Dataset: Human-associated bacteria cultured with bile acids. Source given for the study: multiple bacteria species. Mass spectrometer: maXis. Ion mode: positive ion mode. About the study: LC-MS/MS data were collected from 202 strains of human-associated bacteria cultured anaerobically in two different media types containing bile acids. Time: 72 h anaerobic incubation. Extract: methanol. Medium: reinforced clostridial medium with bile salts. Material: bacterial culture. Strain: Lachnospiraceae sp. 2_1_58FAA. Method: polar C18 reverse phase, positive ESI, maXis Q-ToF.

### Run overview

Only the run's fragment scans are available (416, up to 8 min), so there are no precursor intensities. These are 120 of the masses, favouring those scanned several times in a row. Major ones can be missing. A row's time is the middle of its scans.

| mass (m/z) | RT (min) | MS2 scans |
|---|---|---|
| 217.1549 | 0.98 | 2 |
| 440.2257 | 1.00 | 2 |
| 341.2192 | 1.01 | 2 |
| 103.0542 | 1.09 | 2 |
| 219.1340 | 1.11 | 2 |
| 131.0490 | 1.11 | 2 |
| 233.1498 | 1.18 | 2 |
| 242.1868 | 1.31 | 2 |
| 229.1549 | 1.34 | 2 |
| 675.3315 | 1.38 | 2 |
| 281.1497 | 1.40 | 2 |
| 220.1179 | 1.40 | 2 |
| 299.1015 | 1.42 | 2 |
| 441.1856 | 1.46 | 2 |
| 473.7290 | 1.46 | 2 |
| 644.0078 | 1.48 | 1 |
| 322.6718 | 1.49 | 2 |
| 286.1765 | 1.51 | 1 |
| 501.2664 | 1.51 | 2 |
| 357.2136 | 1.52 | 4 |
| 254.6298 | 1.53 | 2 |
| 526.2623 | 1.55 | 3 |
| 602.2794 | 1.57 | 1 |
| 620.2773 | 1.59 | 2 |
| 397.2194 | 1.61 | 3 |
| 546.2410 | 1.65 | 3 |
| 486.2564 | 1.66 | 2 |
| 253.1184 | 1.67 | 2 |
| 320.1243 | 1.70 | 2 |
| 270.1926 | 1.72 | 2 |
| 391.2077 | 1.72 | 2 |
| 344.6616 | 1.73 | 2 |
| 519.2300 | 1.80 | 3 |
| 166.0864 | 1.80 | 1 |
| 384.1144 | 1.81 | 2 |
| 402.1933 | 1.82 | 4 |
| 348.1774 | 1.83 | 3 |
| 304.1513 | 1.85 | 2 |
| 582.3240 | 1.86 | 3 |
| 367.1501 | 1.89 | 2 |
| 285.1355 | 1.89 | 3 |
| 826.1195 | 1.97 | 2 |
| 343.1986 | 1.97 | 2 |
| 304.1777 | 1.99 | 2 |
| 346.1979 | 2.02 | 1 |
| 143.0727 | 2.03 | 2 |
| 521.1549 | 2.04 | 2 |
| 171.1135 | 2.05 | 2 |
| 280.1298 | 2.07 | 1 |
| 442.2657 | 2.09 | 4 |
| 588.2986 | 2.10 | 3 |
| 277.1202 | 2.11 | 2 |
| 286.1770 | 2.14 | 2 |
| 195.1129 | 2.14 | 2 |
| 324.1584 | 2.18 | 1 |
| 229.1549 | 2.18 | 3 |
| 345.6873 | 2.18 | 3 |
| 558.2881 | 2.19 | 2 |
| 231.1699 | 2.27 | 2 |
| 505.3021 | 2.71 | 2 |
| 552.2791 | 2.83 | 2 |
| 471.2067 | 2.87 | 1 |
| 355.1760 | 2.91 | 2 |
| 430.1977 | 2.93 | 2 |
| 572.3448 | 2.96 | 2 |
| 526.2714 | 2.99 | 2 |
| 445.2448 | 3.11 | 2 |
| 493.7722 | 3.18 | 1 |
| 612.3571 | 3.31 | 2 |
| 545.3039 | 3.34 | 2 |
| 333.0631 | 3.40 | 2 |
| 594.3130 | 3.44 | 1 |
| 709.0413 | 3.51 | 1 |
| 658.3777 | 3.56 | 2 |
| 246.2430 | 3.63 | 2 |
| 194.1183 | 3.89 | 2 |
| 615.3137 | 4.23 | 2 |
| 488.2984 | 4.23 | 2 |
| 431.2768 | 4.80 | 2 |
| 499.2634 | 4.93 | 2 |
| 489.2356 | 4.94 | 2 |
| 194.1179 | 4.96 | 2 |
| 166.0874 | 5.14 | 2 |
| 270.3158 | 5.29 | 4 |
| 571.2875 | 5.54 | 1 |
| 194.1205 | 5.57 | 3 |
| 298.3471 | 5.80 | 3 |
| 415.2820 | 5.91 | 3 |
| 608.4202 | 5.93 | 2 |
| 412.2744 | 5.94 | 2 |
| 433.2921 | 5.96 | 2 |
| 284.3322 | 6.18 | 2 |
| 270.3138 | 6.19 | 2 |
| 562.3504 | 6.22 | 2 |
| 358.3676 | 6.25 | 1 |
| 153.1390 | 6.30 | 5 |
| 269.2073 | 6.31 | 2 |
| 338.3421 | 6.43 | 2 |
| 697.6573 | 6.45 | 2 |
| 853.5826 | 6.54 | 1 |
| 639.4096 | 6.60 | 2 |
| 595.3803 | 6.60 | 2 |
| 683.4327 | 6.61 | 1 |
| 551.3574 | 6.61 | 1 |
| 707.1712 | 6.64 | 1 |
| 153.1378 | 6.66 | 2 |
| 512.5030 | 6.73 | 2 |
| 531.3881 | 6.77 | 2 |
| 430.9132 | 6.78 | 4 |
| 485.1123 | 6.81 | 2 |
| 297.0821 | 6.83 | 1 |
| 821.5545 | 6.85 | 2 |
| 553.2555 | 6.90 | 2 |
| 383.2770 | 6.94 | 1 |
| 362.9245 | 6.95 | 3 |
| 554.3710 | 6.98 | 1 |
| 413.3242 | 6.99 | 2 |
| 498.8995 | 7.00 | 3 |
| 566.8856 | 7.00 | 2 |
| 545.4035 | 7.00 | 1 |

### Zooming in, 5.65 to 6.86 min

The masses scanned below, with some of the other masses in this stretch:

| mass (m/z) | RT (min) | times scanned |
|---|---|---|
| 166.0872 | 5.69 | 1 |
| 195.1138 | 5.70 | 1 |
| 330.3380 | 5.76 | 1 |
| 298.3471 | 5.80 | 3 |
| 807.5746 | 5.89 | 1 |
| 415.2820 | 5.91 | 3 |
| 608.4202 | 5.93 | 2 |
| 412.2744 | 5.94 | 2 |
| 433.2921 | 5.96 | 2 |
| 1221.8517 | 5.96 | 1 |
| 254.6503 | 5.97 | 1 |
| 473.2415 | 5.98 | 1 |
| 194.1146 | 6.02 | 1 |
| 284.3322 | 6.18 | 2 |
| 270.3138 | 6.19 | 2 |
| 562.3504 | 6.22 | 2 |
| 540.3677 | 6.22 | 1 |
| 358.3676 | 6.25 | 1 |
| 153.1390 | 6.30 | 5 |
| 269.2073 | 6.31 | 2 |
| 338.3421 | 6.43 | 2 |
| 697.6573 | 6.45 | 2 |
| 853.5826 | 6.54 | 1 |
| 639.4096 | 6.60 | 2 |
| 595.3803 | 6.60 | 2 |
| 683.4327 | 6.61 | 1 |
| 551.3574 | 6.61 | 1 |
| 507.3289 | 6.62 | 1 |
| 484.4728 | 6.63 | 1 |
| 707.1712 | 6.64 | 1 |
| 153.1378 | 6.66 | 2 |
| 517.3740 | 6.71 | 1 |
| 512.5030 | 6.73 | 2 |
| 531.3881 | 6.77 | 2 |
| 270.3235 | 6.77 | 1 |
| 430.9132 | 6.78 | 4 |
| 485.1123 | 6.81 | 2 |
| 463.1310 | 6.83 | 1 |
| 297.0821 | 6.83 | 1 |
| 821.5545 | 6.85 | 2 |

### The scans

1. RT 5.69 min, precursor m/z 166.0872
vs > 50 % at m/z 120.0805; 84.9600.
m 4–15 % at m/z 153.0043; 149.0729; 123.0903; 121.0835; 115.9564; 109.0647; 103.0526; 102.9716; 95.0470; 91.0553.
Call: Tentative composition C9H12NO2+. This scan alone may not settle the call. Much of the strong signal is not assigned to this ion.

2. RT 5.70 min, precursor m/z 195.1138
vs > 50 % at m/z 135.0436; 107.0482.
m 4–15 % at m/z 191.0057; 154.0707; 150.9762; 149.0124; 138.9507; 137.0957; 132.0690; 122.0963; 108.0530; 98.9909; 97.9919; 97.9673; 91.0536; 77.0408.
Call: Composition C10H15N2O2+; not identified further. This scan alone may not settle the call.
Possible structures for C10H14N2O2 [M+H]+ (probability): 4-[(2-aminoethylamino)methyl]benzoic acid, NCCNCc1ccc(C(=O)O)cc1 (0.09) | 2-aminoethyl 4-(aminomethyl)benzoate, NCCOC(=O)c1ccc(CN)cc1 (0.04) | none of these (0.87)
Peak formulas, by exact mass: 137.0957 = C9H13O+ (loss of CH2N2O) | 135.0436 = C8H7O2+ (loss of C2H8N2) | 132.0690 = C8H8N2+• | 122.0963 = C8H12N+ (loss of C2H3NO2) | 107.0482 = C7H7O+ (loss of C3H8N2O) | 91.0536 = C7H7+

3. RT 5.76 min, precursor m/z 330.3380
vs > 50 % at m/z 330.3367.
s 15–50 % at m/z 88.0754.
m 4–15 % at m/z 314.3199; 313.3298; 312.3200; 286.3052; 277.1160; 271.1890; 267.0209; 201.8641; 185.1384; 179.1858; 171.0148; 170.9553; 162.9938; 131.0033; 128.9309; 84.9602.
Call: Tentative composition C20H44NO2+. This scan alone may not settle the call.

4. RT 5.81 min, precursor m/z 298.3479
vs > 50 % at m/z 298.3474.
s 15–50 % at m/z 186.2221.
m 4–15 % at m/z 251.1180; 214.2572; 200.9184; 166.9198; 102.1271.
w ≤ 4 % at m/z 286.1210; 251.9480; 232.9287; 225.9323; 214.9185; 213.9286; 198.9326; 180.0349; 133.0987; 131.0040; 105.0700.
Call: Tentative composition C20H44N+.

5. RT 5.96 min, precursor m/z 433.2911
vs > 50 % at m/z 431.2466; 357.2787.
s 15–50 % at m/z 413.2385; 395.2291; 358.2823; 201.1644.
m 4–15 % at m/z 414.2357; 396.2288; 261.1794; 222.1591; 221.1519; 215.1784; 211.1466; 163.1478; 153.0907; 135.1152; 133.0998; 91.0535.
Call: Composition C24H42NaO5+; not identified further. This ion alone may not settle the call. Much of the strong signal is not assigned to this ion.

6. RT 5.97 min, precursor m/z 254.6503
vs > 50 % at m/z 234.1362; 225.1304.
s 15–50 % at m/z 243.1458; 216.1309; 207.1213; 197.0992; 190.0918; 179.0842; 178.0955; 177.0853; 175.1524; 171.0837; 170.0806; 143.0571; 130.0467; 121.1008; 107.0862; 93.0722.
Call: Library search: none. Formula: undetermined.

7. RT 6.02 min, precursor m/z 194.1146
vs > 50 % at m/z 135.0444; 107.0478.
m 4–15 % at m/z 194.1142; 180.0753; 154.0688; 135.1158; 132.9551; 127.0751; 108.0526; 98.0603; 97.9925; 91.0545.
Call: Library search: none. Formula: undetermined. By mass alone: 98.0603 C5H8NO+.

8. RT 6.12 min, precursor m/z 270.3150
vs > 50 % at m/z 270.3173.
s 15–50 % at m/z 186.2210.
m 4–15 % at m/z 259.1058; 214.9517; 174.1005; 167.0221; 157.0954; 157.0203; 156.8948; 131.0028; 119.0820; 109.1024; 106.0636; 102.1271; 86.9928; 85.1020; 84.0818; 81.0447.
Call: Composition C18H40N+; not identified further.

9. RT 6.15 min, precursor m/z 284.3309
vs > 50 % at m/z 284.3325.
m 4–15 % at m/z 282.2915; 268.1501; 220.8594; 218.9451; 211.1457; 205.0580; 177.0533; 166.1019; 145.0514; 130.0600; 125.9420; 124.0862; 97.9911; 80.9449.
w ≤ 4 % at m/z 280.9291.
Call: Tentative composition C19H42N+. This scan alone may not settle the call.

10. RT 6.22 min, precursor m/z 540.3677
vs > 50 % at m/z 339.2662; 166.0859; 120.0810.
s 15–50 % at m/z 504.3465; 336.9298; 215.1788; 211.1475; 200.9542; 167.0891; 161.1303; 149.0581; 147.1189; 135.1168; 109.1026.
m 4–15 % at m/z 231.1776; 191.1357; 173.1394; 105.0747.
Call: Ion C33H50NO5+, likely [M+H]+ of C33H49NO5; structure open. Class: Steroids and steroid derivatives.
Possible structures for C33H49NO5 [M+H]+ (probability): Phenylalanine conjugated chenodeoxycholic acid, CC(CCC(=O)NC(Cc1ccccc1)C(=O)O)C1CCC2C3C(O)CC4CC(O)CCC4(C)C3CCC12C (0.16) | Phe-DCA, CC(CCC(=O)NC(Cc1ccccc1)C(=O)O)C1CCC2C3CCC4CC(O)CCC4(C)C3CC(O)C12C (0.05) | none of these (0.79)
Peak formulas, by exact mass: 504.3465 = C33H46NO3+ (loss of 2 H2O) | 339.2662 = C24H35O+ | 215.1788 = C16H23+ | 211.1475 = C16H19+ | 166.0859 = C9H12NO2+ | 135.1168 = C10H15+ | 120.0810 = C8H10N+

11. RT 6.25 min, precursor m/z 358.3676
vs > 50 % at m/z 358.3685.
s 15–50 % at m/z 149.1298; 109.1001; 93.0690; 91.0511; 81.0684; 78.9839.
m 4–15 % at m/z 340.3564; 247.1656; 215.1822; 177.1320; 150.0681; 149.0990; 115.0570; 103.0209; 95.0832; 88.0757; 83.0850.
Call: Tentative composition C22H48NO2+.

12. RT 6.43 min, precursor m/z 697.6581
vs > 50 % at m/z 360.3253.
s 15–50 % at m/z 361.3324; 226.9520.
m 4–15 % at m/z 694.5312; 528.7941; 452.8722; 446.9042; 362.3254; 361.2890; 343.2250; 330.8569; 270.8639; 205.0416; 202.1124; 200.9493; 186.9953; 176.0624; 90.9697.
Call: Composition C44H86N2NaO2+; not identified further. This scan alone may not settle the call.

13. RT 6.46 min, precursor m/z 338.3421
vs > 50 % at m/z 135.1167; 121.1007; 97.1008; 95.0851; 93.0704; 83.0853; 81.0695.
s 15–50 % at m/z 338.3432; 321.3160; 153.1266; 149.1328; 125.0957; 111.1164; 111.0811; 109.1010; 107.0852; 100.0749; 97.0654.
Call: Ion C22H44NO+, likely [M+H]+ of C22H43NO; structure open.
Peak formulas, by exact mass: 338.3432 = C22H44NO+ (precursor) | 321.3160 = C22H41O+ (loss of NH3) | 153.1266 = C10H17O+ | 149.1328 = C11H17+ | 135.1167 = C10H15+ | 125.0957 = C8H13O+ | 121.1007 = C9H13+ | 111.1164 = C8H15+ | 111.0811 = C7H11O+ | 109.1010 = C8H13+ | 107.0852 = C8H11+ | 100.0749 = C5H10NO+ | 97.1008 = C7H13+ | 97.0654 = C6H9O+ | 95.0851 = C7H11+ | 93.0704 = C7H9+ | 83.0853 = C6H11+ | 81.0695 = C6H9+

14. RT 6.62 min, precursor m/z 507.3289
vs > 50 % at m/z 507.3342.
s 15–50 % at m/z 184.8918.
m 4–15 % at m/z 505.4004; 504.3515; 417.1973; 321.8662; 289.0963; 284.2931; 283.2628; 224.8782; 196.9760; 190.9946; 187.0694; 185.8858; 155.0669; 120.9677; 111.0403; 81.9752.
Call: Tentative composition C29H47O7+. This scan alone may not settle the call.

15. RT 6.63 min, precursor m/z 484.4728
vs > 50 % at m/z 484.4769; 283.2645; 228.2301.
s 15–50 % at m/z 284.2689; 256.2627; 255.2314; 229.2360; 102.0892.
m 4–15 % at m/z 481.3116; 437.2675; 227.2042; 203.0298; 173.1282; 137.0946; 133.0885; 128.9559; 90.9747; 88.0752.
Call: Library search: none. Formula: undetermined. By mass alone: 88.0752 C4H10NO+.

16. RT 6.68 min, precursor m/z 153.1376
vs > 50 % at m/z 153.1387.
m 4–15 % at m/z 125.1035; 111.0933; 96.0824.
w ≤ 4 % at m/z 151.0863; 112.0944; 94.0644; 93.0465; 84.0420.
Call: Composition C9H17N2+; not identified further. This scan alone may not settle the call.

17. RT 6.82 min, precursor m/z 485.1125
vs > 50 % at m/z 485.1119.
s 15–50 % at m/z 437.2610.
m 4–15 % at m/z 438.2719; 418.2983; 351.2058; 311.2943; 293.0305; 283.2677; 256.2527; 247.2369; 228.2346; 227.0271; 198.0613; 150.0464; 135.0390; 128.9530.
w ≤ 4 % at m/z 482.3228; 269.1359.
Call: Tentative composition C23H21F3N2NaO3S+. This ion alone may not settle the call.

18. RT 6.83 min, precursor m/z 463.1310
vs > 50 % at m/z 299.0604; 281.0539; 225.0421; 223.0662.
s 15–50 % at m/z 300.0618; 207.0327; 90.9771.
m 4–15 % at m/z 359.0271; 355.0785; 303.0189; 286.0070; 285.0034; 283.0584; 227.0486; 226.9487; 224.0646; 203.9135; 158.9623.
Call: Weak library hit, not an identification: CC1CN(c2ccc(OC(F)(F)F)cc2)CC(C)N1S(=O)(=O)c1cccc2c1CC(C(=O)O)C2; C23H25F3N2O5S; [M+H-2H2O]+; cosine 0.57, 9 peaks. Formula: undetermined.

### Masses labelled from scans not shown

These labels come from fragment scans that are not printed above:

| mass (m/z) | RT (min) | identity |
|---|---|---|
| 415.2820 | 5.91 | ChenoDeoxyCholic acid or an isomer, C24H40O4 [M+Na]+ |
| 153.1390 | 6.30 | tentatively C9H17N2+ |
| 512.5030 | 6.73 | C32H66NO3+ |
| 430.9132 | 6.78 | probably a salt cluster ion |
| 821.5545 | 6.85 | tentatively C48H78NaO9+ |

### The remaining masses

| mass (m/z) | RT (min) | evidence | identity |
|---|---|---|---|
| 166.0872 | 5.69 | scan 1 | tentatively C9H12NO2+ (the spectrum may be mixed) |
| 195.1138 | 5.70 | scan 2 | probably C10H15N2O2+ |
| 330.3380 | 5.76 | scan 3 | tentatively C20H44NO2+ |
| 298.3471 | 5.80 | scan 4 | tentatively C20H44N+ |
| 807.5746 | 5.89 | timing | probably [2M+Na]+ of the molecule that gives 415.2820 (ChenoDeoxyCholic acid or an isomer) |
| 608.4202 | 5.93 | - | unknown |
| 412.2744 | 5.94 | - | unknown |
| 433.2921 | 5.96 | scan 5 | probably C24H42NaO5+ (the spectrum may be mixed) |
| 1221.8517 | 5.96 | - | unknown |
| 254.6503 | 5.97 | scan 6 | unknown |
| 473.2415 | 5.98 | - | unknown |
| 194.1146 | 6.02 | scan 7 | unknown |
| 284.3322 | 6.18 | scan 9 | tentatively C19H42N+ |
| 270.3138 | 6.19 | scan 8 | probably C18H40N+ |
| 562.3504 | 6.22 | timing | probably [M+Na]+ of the molecule that gives 540.3677 (C33H49NO5) |
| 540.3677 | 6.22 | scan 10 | probably C33H49NO5 [M+H]+ |
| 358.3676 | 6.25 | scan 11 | tentatively C22H48NO2+ |
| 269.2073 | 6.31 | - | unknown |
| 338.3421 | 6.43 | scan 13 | probably C22H43NO [M+H]+ |
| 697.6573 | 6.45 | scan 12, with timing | probably [2M+Na]+ of the molecule that gives 338.3421 (C22H43NO) |
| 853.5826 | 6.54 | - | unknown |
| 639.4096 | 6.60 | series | likely an ethoxylated polymer, in a series with steps of C2H4O |
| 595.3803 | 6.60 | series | likely an ethoxylated polymer, in a series with steps of C2H4O |
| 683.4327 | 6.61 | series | likely an ethoxylated polymer, in a series with steps of C2H4O |
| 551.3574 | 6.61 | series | likely an ethoxylated polymer, in a series with steps of C2H4O |
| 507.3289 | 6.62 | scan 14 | tentatively C29H47O7+, in a PEG-type series, so probably a contaminant |
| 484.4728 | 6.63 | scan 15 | unknown |
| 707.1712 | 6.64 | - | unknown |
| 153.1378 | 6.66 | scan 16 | probably C9H17N2+ |
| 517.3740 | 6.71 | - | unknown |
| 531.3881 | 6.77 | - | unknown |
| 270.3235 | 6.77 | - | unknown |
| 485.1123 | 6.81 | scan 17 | tentatively C23H21F3N2NaO3S+ |
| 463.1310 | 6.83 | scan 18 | unknown |
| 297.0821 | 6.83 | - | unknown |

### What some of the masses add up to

- At 5.91 min, 2 masses probably come from one molecule, ChenoDeoxyCholic acid or an isomer (C24H40O4): 415.2820 [M+Na]+ and 807.5746 [2M+Na]+.
- At 6.22 min, 2 masses probably come from one molecule, C33H49NO5: 540.3677 [M+H]+ and 562.3504 [M+Na]+.
- At 6.43 min, 2 masses probably come from one molecule, C22H43NO: 338.3421 [M+H]+ and 697.6573 [2M+Na]+.